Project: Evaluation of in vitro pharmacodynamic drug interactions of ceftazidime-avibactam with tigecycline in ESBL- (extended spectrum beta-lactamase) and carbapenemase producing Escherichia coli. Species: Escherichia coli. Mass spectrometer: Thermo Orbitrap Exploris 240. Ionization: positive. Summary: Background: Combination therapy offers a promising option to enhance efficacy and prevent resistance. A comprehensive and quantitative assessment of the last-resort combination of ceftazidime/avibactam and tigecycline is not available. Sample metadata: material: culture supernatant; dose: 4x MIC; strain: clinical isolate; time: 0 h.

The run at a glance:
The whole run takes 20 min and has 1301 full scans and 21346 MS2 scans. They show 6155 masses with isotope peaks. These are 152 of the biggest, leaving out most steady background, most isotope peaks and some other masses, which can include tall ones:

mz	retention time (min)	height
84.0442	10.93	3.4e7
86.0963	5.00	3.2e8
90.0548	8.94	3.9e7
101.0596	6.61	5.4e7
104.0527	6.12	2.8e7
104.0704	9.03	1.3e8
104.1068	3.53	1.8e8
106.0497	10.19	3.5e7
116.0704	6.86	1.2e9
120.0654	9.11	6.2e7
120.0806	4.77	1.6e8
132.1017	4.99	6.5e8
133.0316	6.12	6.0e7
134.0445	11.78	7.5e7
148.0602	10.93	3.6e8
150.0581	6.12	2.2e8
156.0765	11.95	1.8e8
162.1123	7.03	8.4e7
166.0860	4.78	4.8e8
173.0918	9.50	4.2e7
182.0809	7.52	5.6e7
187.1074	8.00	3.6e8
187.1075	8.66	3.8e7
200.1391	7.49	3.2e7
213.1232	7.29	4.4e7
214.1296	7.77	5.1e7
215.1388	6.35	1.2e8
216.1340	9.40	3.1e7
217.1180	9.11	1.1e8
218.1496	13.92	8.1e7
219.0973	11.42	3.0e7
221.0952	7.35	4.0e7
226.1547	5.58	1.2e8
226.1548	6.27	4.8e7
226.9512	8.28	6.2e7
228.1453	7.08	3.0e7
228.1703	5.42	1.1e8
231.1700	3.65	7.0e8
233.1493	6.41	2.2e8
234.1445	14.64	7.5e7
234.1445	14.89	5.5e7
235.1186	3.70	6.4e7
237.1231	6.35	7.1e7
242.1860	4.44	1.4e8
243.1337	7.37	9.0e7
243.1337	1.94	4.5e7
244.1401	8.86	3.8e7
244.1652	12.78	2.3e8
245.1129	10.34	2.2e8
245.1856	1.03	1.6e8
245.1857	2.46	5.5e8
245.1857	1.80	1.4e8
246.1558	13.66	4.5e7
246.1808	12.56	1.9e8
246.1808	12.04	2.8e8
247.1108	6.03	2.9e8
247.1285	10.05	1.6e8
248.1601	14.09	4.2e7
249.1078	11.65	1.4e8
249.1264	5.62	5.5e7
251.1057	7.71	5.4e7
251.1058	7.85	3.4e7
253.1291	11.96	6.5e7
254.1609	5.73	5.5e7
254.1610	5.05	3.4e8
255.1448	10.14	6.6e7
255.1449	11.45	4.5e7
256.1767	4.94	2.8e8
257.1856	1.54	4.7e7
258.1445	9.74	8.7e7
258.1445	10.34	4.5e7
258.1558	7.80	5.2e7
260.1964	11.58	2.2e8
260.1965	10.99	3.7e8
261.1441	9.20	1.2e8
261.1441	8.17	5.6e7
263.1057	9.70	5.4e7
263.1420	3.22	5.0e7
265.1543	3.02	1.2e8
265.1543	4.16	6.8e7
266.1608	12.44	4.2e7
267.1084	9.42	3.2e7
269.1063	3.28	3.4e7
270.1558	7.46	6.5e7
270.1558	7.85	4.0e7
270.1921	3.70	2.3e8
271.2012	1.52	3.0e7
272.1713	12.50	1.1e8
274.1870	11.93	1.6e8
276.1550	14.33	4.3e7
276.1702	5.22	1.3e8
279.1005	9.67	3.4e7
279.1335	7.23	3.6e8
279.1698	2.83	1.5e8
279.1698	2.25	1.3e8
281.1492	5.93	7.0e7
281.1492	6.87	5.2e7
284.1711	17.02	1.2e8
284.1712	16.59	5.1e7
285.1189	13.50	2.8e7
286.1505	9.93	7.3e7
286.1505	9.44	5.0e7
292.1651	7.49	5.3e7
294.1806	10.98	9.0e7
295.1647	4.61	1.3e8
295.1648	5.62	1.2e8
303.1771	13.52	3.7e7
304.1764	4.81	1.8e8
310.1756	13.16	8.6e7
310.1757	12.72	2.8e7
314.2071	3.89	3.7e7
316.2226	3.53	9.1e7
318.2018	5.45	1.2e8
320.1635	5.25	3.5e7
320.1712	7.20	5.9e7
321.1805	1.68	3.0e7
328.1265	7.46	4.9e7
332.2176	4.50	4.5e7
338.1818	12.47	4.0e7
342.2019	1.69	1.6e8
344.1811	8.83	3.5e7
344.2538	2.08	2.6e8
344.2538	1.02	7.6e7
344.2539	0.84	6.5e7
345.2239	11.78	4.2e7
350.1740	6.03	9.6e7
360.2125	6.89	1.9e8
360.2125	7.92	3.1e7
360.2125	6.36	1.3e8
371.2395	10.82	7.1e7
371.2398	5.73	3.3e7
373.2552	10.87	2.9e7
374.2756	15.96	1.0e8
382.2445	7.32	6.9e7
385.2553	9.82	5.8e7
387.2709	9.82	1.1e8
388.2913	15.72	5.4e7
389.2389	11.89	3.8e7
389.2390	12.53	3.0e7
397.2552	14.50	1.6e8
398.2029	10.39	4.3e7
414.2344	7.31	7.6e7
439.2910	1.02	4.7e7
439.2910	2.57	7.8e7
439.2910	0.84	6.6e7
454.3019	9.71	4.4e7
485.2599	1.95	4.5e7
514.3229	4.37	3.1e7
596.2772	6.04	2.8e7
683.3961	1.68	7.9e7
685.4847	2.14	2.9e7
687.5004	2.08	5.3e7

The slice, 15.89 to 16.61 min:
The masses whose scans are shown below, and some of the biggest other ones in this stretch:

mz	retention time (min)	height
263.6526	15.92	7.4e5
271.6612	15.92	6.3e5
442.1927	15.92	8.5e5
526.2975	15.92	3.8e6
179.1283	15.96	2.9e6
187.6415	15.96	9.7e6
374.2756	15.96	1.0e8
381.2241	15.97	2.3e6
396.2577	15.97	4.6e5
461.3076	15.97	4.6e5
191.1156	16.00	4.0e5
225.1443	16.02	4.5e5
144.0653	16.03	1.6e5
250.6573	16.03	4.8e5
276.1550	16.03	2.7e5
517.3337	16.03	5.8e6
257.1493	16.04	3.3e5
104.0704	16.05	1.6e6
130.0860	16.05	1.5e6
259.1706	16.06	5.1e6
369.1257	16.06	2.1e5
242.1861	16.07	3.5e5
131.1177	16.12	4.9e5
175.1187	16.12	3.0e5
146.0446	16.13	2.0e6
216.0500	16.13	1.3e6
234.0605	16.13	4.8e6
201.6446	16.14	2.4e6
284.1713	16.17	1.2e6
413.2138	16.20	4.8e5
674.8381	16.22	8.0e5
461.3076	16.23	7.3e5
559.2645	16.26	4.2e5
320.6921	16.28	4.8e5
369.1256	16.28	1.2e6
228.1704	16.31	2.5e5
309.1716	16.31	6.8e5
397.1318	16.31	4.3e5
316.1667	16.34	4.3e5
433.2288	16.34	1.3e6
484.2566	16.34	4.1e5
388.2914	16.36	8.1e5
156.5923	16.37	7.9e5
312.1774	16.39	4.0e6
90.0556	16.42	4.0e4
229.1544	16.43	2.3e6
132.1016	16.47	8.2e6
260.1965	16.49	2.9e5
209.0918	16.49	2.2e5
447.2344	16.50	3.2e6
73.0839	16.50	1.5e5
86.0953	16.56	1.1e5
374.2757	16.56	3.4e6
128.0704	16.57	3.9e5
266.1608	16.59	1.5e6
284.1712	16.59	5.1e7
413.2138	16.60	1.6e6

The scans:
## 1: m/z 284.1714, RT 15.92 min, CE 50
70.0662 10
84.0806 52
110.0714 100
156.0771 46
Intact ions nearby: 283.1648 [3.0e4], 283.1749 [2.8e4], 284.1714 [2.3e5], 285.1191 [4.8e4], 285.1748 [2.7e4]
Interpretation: Likely lysylhistidine, NCCCCC(N)C(=O)NC(Cc1cnc[nH]1)C(=O)O or a close isomer (C12H21N5O3, [M+H]+). Class: Carboxylic acids and derivatives.
Peak formulas, by exact mass:
  156.0771 C6H10N3O2+
  110.0714 C5H8N3+
  84.0806 C5H10N+

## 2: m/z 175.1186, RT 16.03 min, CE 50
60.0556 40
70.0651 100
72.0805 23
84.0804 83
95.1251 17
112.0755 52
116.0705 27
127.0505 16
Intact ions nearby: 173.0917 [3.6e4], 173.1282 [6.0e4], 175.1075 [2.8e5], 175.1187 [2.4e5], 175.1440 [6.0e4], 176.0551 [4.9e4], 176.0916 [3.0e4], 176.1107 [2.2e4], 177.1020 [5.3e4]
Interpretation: [M+H]+ of C6H14N4O2, probably Arginine, NC(N)=NCCCC(N)C(=O)O. Class: Carboxylic acids and derivatives. The spectrum may be mixed.
Candidates for C6H14N4O2 [M+H]+, with the chance of each:
  78% Arginine, NC(N)=NCCCC(N)C(=O)O
  22% something else
Peak formulas, by exact mass:
  116.0705 C5H10NO2+ from *CCCC(N)C(=O)O
  84.0804 C5H10N+
  72.0805 C4H10N+
  70.0651 C4H8N+

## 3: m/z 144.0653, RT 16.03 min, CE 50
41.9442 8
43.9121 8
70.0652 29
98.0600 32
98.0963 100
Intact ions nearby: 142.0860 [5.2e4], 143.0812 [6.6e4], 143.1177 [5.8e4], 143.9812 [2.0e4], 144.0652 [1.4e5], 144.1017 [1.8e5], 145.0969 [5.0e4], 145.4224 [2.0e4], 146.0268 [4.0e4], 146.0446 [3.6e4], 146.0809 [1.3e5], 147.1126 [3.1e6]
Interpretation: Composition C6H10NO3+; not identified further. Some main peaks are unassigned, so the spectrum may be mixed. The spectrum may be mixed.

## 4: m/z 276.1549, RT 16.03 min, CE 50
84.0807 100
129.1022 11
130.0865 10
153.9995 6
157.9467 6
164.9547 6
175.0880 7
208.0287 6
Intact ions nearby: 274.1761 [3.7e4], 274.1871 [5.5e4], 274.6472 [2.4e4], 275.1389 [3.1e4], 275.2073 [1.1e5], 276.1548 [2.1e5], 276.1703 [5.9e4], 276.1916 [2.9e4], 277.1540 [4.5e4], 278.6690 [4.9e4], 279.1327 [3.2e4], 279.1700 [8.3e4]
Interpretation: Tentatively lysylglutamic acid, NCCCCC(N)C(=O)NC(CCC(=O)O)C(=O)O or a related isomer (C11H21N3O5, [M+H]+). Class: Carboxylic acids and derivatives.
Peak formulas, by exact mass:
  130.0865 C6H12NO2+
  129.1022 C6H13N2O+
  84.0807 C5H10N+

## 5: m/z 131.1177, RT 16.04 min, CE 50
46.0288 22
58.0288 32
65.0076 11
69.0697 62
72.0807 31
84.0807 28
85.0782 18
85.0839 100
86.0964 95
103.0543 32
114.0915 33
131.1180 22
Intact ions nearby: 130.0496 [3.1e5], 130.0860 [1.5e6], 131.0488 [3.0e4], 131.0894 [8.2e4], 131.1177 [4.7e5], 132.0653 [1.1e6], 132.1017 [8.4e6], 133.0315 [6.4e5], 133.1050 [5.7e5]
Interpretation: C6H15N2O+; most likely C6H14N2O as [M+H]+. No structure assigned. Class: Carboxylic acids and derivatives.
Candidates for C6H14N2O [M+H]+, with the chance of each:
  45% N-(5-aminopentyl)formamide, NCCCCCNC=O
  55% something else
Peak formulas, by exact mass:
  131.1180 C6H15N2O+ precursor
  114.0915 C6H12NO+
  86.0964 C5H12N+
  84.0807 C5H10N+
  72.0807 C4H10N+
  69.0697 C5H9+
  58.0288 C2H4NO+
  46.0288 CH4NO+

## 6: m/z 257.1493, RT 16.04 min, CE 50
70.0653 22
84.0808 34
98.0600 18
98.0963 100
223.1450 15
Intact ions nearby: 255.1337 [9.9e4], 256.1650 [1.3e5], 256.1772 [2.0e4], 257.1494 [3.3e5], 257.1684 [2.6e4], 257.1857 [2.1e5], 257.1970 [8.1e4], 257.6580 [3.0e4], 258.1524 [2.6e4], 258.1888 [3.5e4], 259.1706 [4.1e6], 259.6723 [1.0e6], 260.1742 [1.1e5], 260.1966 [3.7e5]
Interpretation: C12H21N2O4+; most likely C12H20N2O4 as [M+H]+. No structure assigned. Class: Carboxylic acids and derivatives.
Candidates for C12H20N2O4 [M+H]+, with the chance of each:
  10% CCC(C)C(NC(=O)CN1CCCC1=O)C(=O)O
  6% CC(C)CC(NC(=O)C1CCCN1C=O)C(=O)O (in silico)
  5% CCC(C)C(NC(=O)C1CCCN1C=O)C(=O)O (in silico)
  3% CC(C)CC(NC(=O)CN1CCCC1=O)C(=O)O
  76% something else
Peak formulas, by exact mass:
  98.0963 C6H12N+
  98.0600 C5H8NO+
  84.0808 C5H10N+
  70.0653 C4H8N+

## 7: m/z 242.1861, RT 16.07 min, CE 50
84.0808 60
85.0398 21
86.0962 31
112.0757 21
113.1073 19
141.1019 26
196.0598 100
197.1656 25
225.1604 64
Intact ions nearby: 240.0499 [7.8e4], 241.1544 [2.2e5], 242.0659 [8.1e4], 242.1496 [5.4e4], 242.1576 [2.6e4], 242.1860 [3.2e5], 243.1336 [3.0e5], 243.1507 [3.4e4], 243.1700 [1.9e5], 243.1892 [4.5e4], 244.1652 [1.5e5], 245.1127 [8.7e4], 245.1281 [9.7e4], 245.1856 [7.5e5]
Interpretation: C12H24N3O2+; most likely C12H23N3O2 as [M+H]+. No structure assigned.
Candidates for C12H23N3O2 [M+H]+, with the chance of each:
  34% 3-(4-aminobutyl)-6-(2-methylpropyl)piperazine-2,5-dione, CC(C)CC1NC(=O)C(CCCCN)NC1=O
  12% 3-(4-aminobutyl)-6-[(2S)-butan-2-yl]piperazine-2,5-dione, CCC(C)C1NC(=O)C(CCCCN)NC1=O (in silico)
  54% something else
Peak formulas, by exact mass:
  225.1604 C12H21N2O2+
  197.1656 C11H21N2O+
  141.1019 C7H13N2O+
  113.1073 C6H13N2+
  112.0757 C6H10NO+
  86.0962 C5H12N+
  85.0398 C3H5N2O+
  84.0808 C5H10N+

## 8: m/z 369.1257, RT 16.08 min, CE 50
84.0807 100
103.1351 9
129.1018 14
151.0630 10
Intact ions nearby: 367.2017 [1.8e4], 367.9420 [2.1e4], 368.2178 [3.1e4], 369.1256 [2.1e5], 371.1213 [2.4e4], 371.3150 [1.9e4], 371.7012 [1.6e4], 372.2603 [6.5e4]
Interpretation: C12H25N4O5S2+; most likely C12H24N4O5S2 as [M+H]+. No structure assigned. This scan alone may not settle the call.
Candidates for C12H24N4O5S2 [M+H]+, with the chance of each:
  17% NCCCCC(N)C(=O)NC(CSSCC(N)C(=O)O)C(=O)O (in silico)
  83% something else
Peak formulas, by exact mass:
  151.0630 C8H9NO2+•
  129.1018 C6H13N2O+
  84.0807 C5H10N+

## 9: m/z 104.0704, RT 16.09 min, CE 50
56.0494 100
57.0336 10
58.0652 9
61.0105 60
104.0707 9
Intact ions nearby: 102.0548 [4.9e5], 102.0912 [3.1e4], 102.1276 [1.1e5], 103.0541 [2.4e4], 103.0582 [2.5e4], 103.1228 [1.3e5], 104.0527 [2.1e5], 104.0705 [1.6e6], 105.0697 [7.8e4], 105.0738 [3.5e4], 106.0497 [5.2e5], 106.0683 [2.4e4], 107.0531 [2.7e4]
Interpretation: C4H10NO2+; most likely C4H9NO2 as [M+H]+. No structure assigned.
Candidates for C4H9NO2 [M+H]+, with the chance of each:
  11% (3-aminooxetan-3-yl)methanol, NC1(CO)COC1
  89% something else
Peak formulas, by exact mass:
  104.0707 C4H10NO2+ precursor
  58.0652 C3H8N+
  57.0336 C3H5O+
  56.0494 C3H6N+

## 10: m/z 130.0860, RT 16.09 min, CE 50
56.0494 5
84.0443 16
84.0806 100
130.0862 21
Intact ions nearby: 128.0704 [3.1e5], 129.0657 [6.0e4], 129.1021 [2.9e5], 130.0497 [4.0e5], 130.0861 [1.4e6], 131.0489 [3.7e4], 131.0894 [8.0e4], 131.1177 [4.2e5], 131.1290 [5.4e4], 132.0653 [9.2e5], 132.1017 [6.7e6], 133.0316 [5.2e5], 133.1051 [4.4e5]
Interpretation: Tentatively Pipecolic acid, O=C(O)C1CCCCN1 (C6H11NO2, [M+H]+). Class: Carboxylic acids and derivatives.
Candidates for C6H11NO2 [M+H]+, with the chance of each:
  70% Pipecolic acid, O=C(O)C1CCCCN1
  30% something else
Peak formulas, by exact mass:
  130.0862 C6H12NO2+ precursor
  84.0806 C5H10N+
  84.0443 C4H6NO+
  56.0494 C3H6N+

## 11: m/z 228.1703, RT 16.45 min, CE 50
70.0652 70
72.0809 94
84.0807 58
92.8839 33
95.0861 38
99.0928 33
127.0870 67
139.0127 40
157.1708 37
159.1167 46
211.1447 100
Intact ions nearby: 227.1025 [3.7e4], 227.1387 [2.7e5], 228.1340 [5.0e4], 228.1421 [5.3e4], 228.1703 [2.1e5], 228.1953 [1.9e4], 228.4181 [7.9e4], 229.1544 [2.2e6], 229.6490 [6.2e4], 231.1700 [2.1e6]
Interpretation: Composition C11H22N3O2+; not identified further.
Peak formulas, by exact mass:
  211.1447 C11H19N2O2+
  127.0870 C6H11N2O+
  95.0861 C7H11+
  84.0807 C5H10N+
  72.0809 C4H10N+
  70.0652 C4H8N+

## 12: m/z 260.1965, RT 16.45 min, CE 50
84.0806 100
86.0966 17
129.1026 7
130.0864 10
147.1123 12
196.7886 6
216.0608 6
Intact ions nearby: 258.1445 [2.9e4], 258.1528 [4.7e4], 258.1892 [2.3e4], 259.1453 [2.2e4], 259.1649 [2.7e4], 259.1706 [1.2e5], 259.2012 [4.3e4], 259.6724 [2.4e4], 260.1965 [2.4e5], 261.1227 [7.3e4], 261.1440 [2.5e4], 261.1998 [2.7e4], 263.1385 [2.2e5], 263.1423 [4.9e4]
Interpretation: [M+H]+ of H-Lys-Leu-OH (C12H25N3O3); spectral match. CC(C)CC(NC(=O)C(N)CCCCN)C(=O)O The spectrum does not separate it from Lysyl-Isoleucine (CCC(C)C(NC(=O)C(N)CCCCN)C(=O)O). Belongs to Organic acids and derivatives > Carboxylic acids and derivatives.
Peak formulas, by exact mass:
  147.1123 C6H15N2O2+
  130.0864 C6H12NO2+
  129.1026 C6H13N2O+
  86.0966 C5H12N+
  84.0806 C5H10N+

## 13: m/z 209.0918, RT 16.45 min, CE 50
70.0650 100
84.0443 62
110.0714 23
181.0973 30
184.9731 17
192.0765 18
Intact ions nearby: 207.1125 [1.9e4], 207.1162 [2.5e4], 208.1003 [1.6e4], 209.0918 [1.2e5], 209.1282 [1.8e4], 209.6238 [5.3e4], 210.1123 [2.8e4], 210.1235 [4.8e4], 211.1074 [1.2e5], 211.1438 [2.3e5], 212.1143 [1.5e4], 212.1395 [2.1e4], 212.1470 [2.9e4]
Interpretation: Composition C10H13N2O3+; not identified further. Class: Carboxylic acids and derivatives.
Candidates, with the chance of each:
  21% 1,7-diazatricyclo[7.3.0.03,7]dodecane-2,6,8-trione, O=C1C2CCC(=O)N2C(=O)C2CCCN12 as [M+H]+
  10% Cyclo(Pro-Glu), O=C(O)CCC1NC(=O)C2CCCN2C1=O as [M+H-H2O]+
  6% PyroGlu-Pro, O=C1CCC(C(=O)N2CCCC2C(=O)O)N1 as [M+H-H2O]+
  63% something else
Peak formulas, by exact mass:
  181.0973 C9H13N2O2+
  84.0443 C4H6NO+
  70.0650 C4H8N+

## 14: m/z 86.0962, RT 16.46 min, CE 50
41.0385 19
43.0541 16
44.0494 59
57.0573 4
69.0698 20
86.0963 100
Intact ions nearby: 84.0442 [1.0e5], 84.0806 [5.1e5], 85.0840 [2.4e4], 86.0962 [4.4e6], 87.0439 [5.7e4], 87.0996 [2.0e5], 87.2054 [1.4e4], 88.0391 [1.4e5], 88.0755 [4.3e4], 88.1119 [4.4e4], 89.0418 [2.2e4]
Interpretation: Composition C5H12N+; not identified further. Possibly formed in the source.
Peak formulas, by exact mass:
  86.0963 C5H12N+ precursor
  69.0698 C5H9+
  44.0494 C2H6N+
  43.0541 C3H7+
  41.0385 C3H5+

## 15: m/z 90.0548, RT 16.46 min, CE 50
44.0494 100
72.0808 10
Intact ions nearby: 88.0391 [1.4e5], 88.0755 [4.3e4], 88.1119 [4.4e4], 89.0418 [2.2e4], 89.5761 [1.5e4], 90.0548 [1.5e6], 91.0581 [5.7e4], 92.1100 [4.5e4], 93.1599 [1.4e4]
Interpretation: Composition C3H8NO2+; not identified further.
Candidates for C3H7NO2 [M+H]+, with the chance of each:
  34% Alanine, CC(N)C(=O)O
  3% Sarcosine, CNCC(=O)O
  3% beta-Alanine, NCCC(=O)O
  60% something else
Peak formulas, by exact mass:
  44.0494 C2H6N+

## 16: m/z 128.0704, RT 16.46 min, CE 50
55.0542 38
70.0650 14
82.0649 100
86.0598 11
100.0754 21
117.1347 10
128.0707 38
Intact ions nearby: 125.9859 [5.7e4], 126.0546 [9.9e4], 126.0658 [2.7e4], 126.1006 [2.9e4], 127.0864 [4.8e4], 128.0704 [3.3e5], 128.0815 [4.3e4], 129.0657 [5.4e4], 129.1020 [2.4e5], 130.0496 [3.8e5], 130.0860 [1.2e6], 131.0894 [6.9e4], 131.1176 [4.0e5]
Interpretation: Composition C6H10NO2+; not identified further.
Peak formulas, by exact mass:
  128.0707 C6H10NO2+ precursor
  100.0754 C5H10NO+
  86.0598 C4H8NO+
  82.0649 C5H8N+
  70.0650 C4H8N+
  55.0542 C4H7+

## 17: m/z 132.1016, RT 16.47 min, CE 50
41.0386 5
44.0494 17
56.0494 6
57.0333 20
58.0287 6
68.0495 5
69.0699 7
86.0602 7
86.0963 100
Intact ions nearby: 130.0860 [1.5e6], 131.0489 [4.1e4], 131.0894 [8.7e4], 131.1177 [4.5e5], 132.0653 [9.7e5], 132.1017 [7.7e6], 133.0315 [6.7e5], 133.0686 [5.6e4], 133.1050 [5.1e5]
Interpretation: Tentative: Leucine (C6H13NO2, [M+H]+), CC(C)CC(N)C(=O)O, or a close isomer. Alternative with the same formula: Norleucine (CCCCC(N)C(=O)O). (Organic acids and derivatives > Carboxylic acids and derivatives).
Peak formulas, by exact mass:
  86.0963 C5H12N+
  69.0699 C5H9+
  44.0494 C2H6N+
  41.0386 C3H5+

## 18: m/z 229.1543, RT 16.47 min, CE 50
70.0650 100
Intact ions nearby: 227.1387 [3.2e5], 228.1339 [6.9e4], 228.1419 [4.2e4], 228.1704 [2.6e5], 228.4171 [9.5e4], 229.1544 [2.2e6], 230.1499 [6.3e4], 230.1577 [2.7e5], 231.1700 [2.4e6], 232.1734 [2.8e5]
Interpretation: Composition C11H21N2O3+; not identified further.
Candidates for C11H20N2O3 [M+H]+, with the chance of each:
  10% Pro-ile, CCC(C)C(NC(=O)C1CCCN1)C(=O)O
  90% something else
Peak formulas, by exact mass:
  70.0650 C4H8N+

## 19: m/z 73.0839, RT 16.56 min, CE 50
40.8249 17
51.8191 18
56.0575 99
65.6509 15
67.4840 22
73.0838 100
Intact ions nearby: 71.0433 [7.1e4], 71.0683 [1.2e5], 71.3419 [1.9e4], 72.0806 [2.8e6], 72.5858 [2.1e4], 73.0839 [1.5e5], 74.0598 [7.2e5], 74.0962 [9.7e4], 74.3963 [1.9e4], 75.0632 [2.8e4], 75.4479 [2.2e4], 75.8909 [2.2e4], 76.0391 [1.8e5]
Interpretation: Composition C4H10N+; not identified further. The selected precursor is its M+1 isotope peak.

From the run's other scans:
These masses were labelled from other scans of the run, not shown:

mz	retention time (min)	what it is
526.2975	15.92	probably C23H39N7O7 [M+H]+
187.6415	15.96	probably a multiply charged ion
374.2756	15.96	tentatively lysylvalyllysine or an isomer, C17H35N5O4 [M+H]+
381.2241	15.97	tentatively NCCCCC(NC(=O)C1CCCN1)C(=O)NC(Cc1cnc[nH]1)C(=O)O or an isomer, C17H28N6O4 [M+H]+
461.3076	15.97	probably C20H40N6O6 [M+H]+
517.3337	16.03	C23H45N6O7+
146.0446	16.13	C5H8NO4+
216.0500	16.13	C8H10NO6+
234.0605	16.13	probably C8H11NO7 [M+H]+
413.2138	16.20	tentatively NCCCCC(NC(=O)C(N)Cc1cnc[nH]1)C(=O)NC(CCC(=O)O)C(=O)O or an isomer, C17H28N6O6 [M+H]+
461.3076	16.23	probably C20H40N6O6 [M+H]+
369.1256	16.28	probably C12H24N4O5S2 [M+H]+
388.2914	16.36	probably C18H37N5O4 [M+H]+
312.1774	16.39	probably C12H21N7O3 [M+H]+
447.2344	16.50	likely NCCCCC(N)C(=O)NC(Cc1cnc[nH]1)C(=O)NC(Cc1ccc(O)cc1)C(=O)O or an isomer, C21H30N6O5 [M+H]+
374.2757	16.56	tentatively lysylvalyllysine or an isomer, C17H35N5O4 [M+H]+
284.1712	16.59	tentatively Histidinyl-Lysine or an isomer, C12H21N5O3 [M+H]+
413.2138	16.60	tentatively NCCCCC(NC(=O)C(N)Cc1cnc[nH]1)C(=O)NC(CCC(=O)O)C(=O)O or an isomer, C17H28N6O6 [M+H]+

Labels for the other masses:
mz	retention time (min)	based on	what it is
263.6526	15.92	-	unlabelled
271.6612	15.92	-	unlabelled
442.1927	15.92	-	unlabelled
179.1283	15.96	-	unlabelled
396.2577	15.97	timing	probably [M+Na]+ of the molecule that gives 374.2756 (tentatively lysylvalyllysine or an isomer)
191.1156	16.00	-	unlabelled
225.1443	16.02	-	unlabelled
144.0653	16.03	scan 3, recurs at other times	probably C6H10NO3+ (the spectrum may be mixed) (perhaps background, or a peak's tail)
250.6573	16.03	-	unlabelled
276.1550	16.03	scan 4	tentatively lysylglutamic acid or an isomer, C11H21N3O5 [M+H]+
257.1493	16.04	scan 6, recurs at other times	probably C12H20N2O4 [M+H]+ (perhaps background, or a peak's tail)
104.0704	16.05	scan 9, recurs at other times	probably C4H9NO2 [M+H]+ (perhaps background, or a peak's tail)
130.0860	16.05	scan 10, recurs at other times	tentatively Pipecolic acid, C6H11NO2 [M+H]+ (perhaps background, or a peak's tail)
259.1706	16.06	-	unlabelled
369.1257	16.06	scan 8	probably C12H24N4O5S2 [M+H]+
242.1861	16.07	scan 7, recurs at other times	probably C12H23N3O2 [M+H]+ (perhaps background, or a peak's tail)
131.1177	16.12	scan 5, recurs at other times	probably C6H14N2O [M+H]+ (perhaps background, or a peak's tail)
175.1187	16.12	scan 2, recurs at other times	likely Arginine, C6H14N4O2 [M+H]+ (the spectrum may be mixed) (perhaps background, or a peak's tail)
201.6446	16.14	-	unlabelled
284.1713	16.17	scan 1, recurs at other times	likely lysylhistidine or an isomer, C12H21N5O3 [M+H]+ (perhaps background, or a peak's tail)
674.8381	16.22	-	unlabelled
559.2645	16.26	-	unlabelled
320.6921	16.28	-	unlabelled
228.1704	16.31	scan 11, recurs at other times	C11H22N3O2+ (perhaps background, or a peak's tail)
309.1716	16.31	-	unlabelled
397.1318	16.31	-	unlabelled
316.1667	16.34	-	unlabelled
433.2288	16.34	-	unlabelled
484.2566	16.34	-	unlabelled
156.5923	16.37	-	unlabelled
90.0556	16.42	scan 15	C3H8NO2+
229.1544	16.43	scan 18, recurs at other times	C11H21N2O3+ (perhaps background, or a peak's tail)
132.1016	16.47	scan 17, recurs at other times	tentatively Leucine or an isomer, C6H13NO2 [M+H]+ (perhaps background, or a peak's tail)
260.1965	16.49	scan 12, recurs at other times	putatively H-Lys-Leu-OH or an isomer, C12H25N3O3 [M+H]+ (perhaps background, or a peak's tail)
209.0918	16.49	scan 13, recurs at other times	C10H13N2O3+ (perhaps background, or a peak's tail)
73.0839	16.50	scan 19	perhaps an isotope peak of C4H10N+
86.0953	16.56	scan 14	C5H12N+
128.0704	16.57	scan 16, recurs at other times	C6H10NO2+ (perhaps background, or a peak's tail)
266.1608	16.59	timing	probably [M+H-H2O]+ of the molecule that gives 284.1712 (tentatively Histidinyl-Lysine or an isomer)

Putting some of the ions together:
- At 15.96 min, 2 masses probably come from one molecule, tentatively lysylvalyllysine or an isomer (C17H35N5O4): 374.2756 [M+H]+ and 396.2577 [M+Na]+.
- At 16.59 min, 2 masses probably come from one molecule, tentatively Histidinyl-Lysine or an isomer (C12H21N5O3): 284.1712 [M+H]+ and 266.1608 [M+H-H2O]+.